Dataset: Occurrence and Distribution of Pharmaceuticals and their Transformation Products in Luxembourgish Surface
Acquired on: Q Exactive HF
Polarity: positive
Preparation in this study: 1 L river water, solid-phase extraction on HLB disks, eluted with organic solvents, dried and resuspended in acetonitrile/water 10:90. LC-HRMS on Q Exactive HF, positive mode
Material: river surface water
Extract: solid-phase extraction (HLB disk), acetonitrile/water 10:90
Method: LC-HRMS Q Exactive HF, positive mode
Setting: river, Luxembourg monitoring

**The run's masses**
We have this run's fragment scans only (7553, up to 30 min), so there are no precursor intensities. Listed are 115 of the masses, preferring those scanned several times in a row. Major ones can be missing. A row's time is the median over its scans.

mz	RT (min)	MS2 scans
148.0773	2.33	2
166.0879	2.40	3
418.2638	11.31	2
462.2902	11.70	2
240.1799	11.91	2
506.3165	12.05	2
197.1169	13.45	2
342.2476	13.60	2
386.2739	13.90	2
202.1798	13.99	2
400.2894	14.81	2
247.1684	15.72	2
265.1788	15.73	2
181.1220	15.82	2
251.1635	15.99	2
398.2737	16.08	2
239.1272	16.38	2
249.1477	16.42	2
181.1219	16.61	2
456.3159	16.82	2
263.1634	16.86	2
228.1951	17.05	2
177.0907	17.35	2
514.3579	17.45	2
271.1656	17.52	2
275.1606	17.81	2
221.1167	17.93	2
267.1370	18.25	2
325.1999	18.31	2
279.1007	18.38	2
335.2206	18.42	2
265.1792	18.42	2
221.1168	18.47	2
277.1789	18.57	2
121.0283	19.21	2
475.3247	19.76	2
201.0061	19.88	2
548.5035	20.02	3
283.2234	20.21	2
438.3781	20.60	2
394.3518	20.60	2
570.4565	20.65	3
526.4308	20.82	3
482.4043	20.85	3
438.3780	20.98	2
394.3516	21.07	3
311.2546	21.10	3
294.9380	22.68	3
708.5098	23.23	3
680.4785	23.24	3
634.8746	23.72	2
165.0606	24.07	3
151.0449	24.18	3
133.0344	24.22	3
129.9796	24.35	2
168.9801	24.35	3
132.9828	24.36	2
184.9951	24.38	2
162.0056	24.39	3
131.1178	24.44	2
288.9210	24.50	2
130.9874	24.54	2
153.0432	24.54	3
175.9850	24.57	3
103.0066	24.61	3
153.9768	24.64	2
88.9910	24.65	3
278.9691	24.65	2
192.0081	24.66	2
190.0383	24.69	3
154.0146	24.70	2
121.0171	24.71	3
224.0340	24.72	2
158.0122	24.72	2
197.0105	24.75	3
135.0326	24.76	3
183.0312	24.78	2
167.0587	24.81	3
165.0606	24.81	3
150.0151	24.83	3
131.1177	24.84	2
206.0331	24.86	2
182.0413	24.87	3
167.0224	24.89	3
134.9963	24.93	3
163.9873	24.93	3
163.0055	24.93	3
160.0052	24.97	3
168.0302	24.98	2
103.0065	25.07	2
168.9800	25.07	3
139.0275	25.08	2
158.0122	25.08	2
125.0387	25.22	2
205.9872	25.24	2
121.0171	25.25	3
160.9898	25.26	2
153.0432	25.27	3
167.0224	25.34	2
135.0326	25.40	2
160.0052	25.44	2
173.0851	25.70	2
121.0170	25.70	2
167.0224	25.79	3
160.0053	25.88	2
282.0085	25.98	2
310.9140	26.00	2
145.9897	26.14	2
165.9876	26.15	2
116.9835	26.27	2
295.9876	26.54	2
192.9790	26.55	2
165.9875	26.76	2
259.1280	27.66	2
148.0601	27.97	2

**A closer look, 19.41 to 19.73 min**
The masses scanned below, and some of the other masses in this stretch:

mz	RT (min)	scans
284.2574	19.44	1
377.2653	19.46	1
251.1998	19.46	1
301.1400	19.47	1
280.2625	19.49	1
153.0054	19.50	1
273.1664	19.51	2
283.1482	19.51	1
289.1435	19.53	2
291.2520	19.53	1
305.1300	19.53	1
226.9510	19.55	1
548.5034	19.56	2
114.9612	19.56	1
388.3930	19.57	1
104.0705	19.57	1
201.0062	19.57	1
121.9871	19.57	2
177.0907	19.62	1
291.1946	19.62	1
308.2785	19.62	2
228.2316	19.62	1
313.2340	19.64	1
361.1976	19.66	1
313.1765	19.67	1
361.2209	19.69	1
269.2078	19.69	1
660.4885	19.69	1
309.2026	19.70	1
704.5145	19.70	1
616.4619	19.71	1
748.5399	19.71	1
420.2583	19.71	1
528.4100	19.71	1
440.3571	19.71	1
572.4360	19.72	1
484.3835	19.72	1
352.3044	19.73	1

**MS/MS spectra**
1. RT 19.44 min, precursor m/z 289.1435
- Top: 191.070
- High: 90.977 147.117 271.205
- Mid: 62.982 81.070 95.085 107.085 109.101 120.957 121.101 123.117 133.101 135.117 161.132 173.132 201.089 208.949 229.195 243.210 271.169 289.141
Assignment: Ion C17H21O4+, likely [M+H]+ of C17H20O4; structure open.
Peak formulas, by exact mass: 289.141: C17H21O4+ precursor | 191.070: C11H11O3+ (loss of C6H10O) | 173.132: C13H17+ | 161.132: C12H17+ | 147.117: C11H15+ | 135.117: C10H15+ | 133.101: C10H13+ | 123.117: C9H15+ | 121.101: C9H13+ | 109.101: C8H13+ | 107.085: C8H11+ | 95.085: C7H11+ | 81.070: C6H9+

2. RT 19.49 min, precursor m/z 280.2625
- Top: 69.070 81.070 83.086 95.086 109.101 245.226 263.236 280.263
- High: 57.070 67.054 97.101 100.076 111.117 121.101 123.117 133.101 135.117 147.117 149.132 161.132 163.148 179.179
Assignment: Tentatively the lipid FA 18:2 amide (C18H33NO, [M+H]+).
Peak formulas, by exact mass: 280.263: C18H34NO+ precursor | 263.236: C18H31O+ (loss of NH3) | 245.226: C18H29+ (loss of H2O + NH3) | 179.179: C13H23+ | 163.148: C12H19+ | 149.132: C11H17+ | 147.117: C11H15+ | 135.117: C10H15+ | 133.101: C10H13+ | 123.117: C9H15+ | 121.101: C9H13+ | 111.117: C8H15+ | 109.101: C8H13+ | 100.076: C5H10NO+ | 97.101: C7H13+ | 95.086: C7H11+ | 83.086: C6H11+ | 81.070: C6H9+ | 69.070: C5H9+ | 67.054: C5H7+ | 57.070: C4H9+

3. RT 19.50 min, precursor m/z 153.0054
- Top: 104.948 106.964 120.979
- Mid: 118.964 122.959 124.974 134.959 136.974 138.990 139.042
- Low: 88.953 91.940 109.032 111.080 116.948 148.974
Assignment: Reads as inorganic or metal-containing ion.

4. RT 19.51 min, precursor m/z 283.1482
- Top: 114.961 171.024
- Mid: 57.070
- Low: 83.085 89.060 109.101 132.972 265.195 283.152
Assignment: Ion C12H28O3PS+, likely [M+H]+ of C12H27O3PS; structure open.
Peak formulas, by exact mass: 283.152: C12H28O3PS+ precursor | 171.024: C4H12O3PS+ | 114.961: H4O3PS+ | 57.070: C4H9+
Candidates for C12H27O3PS [M+H]+, with the chance of each: CCCCOP(=S)(OCCCC)OCCCC: 12% | 1-[butoxy(butylsulfanyl)phosphoryl]oxybutane, CCCCOP(=O)(OCCCC)SCCCC: 10% | CC(C)COP(=O)(OCC(C)C)SCC(C)C: 5% | not listed: 73%

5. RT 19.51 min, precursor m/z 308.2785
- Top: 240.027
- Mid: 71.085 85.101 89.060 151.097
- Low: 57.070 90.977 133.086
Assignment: Tentative composition C16H38NO4+. Another ion of the same compound would help confirm this. Much of the strong signal is not assigned to this ion.

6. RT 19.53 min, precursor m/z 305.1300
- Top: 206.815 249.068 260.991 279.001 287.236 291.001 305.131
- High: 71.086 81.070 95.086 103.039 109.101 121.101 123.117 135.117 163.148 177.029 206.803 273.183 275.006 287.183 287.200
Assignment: Appears at about the same time as scan 4, and together they fit one molecule, C12H27O3PS, as [M+H]+ there and [M+Na]+ here. The ion is then C12H27NaO3PS+.

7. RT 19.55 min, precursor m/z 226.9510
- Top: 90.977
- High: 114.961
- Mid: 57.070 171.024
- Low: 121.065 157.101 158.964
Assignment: Reads as salt cluster ion.

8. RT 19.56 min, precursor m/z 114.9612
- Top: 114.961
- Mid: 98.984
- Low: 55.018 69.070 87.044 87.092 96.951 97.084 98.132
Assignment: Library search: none. No confident formula.

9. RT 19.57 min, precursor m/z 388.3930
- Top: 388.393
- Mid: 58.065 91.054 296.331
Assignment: [M]+ of C27H50N: N-Benzyldimethylstearyl ammonium, CCCCCCCCCCCCCCCCCC[N+](C)(C)Cc1ccccc1, or an isomer much like it.
Peak formulas, by exact mass: 388.393: C27H50N+ precursor | 296.331: C20H42N+ (loss of C7H8) | 91.054: C7H7+ | 58.065: C3H8N+

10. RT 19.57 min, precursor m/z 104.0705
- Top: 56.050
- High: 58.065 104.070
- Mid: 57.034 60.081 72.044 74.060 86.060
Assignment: Ion C4H10NO2+, likely [M+H]+ of C4H9NO2; structure open.
Peak formulas, by exact mass: 104.070: C4H10NO2+ precursor | 86.060: C4H8NO+ (loss of H2O) | 74.060: C3H8NO+ (loss of CH2O) | 72.044: C3H6NO+ (loss of CH4O) | 60.081: C3H10N+ (loss of CO2) | 58.065: C3H8N+ (loss of CH2O2) | 57.034: C3H5O+ (loss of CH5NO) | 56.050: C3H6N+ (loss of CH4O2)

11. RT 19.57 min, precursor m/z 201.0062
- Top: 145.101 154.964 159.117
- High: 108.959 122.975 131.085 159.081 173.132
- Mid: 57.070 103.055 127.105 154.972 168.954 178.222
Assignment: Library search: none. No confident formula. Precursor loses C2H6O to 154.964.

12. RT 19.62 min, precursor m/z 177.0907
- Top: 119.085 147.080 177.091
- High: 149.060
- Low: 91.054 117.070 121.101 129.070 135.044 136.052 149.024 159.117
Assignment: Ion formula C11H13O2+; adduct and structure open. Class: Benzodioxoles.
Peak formulas, by exact mass: 177.091: C11H13O2+ precursor | 149.060: C9H9O2+ (loss of C2H4) | 147.080: C10H11O+ (loss of CH2O) | 129.070: C10H9+ (loss of CH4O2) | 119.085: C9H11+ (loss of C2H2O2) | 91.054: C7H7+ (loss of C4H6O2)

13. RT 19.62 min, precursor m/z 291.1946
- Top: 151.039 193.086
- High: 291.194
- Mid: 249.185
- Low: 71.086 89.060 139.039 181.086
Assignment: Tentative composition C18H27O3+. This scan alone may not settle the call.
Peak formulas, by exact mass: 291.194: C18H27O3+ precursor | 249.185: C16H25O2+ (loss of C2H2O) | 193.086: C11H13O3+ (loss of C7H14) | 151.039: C8H7O3+

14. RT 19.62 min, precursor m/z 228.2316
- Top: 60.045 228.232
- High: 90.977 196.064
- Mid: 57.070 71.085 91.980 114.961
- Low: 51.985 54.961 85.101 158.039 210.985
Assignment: Ion C14H30NO+, likely [M+H]+ of C14H29NO; structure open.
Peak formulas, by exact mass: 228.232: C14H30NO+ precursor | 85.101: C6H13+ | 71.085: C5H11+ | 60.045: C2H6NO+ | 57.070: C4H9+
Candidates for C14H29NO [M+H]+, with the chance of each: N-dodecylacetamide, CCCCCCCCCCCCNC(C)=O: 28% | not listed: 72%

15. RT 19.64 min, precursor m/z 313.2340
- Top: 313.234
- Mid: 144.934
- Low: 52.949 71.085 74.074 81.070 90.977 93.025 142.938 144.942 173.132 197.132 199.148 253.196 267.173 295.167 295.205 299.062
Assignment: Ion formula C16H34NaO4+; adduct and structure open. Another ion of the same compound would help confirm this.

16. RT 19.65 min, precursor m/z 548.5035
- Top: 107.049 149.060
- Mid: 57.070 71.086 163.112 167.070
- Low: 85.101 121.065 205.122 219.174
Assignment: [M+NH4]+ of C35H62O3; probably Irganox 1076, CCCCCCCCCCCCCCCCCCOC(=O)CCc1cc(C(C)(C)C)c(O)c(C(C)(C)C)c1 or a near isomer.
Peak formulas, by exact mass: 167.070: C9H11O3+ | 163.112: C11H15O+ | 149.060: C9H9O2+ | 107.049: C7H7O+ | 85.101: C6H13+ | 71.086: C5H11+ | 57.070: C4H9+

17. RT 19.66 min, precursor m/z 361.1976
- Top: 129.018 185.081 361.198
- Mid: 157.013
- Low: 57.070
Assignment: Ion C19H30NaO5+, likely [M+Na]+ of C19H30O5; structure open. This scan alone may not settle the call.
Peak formulas, by exact mass: 361.198: C19H30NaO5+ precursor | 185.081: C9H13O4+ | 157.013: C6H5O5+ | 129.018: C5H5O4+
Candidates for C19H30O5 [M+Na]+, with the chance of each: idebenone, COC1=C(OC)C(=O)C(CCCCCCCCCCO)=C(C)C1=O: 23% | CC(=O)C1(C)CCC2CC(C)(C(=O)CO)CCC2(C)C1CC(=O)O: 5% | CC1(C(=O)O)CCC2C(CCC3CC(O)CCC32C)C1CC(=O)O: 3% | not listed: 69%

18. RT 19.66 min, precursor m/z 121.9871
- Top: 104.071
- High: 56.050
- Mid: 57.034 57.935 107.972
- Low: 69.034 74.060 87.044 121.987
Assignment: Reads as inorganic or metal-containing ion. This scan alone may not settle the call.

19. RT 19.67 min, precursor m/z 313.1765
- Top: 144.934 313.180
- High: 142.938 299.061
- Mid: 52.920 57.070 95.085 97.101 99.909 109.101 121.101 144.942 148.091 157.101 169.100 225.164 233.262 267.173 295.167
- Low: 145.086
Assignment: Tentative composition C18H26NaO3+. Another ion of the same compound would help confirm this.

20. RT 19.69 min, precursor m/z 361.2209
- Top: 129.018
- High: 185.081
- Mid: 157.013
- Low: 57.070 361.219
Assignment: Tributyl citrate, C18H32O7, [M+H]+, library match (level 2). SMILES CCCCOC(=O)CC(O)(CC(=O)OCCCC)C(=O)OCCCC.
Peak formulas, by exact mass: 361.219: C18H33O7+ precursor | 185.081: C9H13O4+ | 157.013: C6H5O5+ | 129.018: C5H5O4+ | 57.070: C4H9+

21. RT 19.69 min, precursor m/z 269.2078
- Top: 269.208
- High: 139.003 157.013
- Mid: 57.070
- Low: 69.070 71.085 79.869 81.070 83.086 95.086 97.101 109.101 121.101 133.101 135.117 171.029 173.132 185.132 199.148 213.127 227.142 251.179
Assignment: Tentative composition C14H30NaO3+. Another ion of the same compound would help confirm this.

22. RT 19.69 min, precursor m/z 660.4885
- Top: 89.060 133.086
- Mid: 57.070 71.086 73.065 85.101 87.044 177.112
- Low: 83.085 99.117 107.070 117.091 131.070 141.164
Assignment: Tentatively CCCCCCCCCCOCCOCCOCCOCCOCCOCCOCCOCCOCCOCCOCCO or a related isomer (C32H66O12, [M+NH4]+).
Peak formulas, by exact mass: 177.112: C8H17O4+ | 133.086: C6H13O3+ | 117.091: C6H13O2+ | 89.060: C4H9O2+ | 87.044: C4H7O2+ | 85.101: C6H13+ | 73.065: C4H9O+ | 71.086: C5H11+ | 57.070: C4H9+

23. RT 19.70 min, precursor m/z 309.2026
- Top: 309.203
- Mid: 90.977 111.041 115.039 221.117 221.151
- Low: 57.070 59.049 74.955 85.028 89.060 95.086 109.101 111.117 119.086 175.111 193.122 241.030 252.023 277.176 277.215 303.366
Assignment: Tentative composition C16H30NaO4+.
Peak formulas, by exact mass: 309.203: C16H30NaO4+ precursor | 277.176: C15H26NaO3+ (loss of CH4O) | 221.151: C12H22NaO2+ (loss of C4H8O2) | 119.086: C9H11+ | 115.039: C5H7O3+ | 111.117: C8H15+ | 111.041: C4H8NaO2+ | 109.101: C8H13+ | 95.086: C7H11+ | 85.028: C4H5O2+ | 59.049: C3H7O+ | 57.070: C4H9+

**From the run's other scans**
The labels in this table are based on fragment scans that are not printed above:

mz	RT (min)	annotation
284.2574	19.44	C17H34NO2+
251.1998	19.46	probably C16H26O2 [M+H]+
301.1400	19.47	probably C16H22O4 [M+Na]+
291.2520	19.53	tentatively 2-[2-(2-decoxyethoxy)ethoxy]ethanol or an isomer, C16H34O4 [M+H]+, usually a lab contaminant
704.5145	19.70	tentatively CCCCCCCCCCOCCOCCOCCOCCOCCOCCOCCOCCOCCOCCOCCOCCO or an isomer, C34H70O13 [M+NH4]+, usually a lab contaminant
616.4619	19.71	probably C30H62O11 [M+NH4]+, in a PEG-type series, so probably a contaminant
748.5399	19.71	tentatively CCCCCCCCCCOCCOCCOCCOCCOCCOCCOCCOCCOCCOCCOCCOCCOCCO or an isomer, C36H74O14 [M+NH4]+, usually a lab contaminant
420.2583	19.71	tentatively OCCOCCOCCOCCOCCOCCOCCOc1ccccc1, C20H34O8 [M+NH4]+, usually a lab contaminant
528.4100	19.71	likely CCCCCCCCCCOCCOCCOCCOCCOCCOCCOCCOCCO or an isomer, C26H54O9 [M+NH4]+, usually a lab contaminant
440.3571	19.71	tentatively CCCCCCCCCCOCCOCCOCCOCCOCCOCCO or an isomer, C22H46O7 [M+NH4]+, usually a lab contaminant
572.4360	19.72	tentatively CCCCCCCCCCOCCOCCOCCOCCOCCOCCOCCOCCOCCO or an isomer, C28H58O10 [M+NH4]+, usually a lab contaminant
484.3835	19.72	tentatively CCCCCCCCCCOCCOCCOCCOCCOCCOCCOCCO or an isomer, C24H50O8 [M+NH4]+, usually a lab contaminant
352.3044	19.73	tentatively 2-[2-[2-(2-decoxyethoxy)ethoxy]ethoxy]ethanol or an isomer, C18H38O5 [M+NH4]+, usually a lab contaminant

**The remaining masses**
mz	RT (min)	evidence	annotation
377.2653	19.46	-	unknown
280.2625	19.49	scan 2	tentatively FA 18:2 amide, C18H33NO [M+H]+
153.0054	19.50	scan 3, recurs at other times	probably an inorganic or metal-containing ion (perhaps background, or a peak's tail)
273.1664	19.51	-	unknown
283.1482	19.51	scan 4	probably C12H27O3PS [M+H]+
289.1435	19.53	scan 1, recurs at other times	probably C17H20O4 [M+H]+ (perhaps background, or a peak's tail)
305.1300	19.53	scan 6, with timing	probably [M+Na]+ of the molecule that gives 283.1482 (C12H27O3PS)
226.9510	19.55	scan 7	probably a salt cluster ion
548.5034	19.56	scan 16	likely Irganox 1076 or an isomer, C35H62O3 [M+NH4]+, usually a lab contaminant
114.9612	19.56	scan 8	unknown
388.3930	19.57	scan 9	N-Benzyldimethylstearyl ammonium or an isomer, C27H50N [M]+, usually a lab contaminant
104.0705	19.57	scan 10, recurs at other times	probably C4H9NO2 [M+H]+ (perhaps background, or a peak's tail)
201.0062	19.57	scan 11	unknown
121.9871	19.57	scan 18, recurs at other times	probably an inorganic or metal-containing ion (perhaps background, or a peak's tail)
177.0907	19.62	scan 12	C11H13O2+
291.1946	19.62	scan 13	tentatively C18H27O3+
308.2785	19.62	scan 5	tentatively C16H38NO4+ (the spectrum may be mixed), in a PEG-type series, so probably a contaminant
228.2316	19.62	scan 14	probably C14H29NO [M+H]+
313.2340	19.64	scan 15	probably C16H34NaO4+
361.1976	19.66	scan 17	probably C19H30O5 [M+Na]+
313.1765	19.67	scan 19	tentatively C18H26NaO3+
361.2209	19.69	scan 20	putatively Tributyl citrate, C18H32O7 [M+H]+, usually a lab contaminant
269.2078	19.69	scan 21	tentatively C14H30NaO3+
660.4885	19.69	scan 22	tentatively CCCCCCCCCCOCCOCCOCCOCCOCCOCCOCCOCCOCCOCCOCCO or an isomer, C32H66O12 [M+NH4]+, usually a lab contaminant
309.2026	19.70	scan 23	tentatively C16H30NaO4+

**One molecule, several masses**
- At 19.51 min, 2 masses probably come from one molecule, C12H27O3PS: 283.1482 [M+H]+ and 305.1300 [M+Na]+.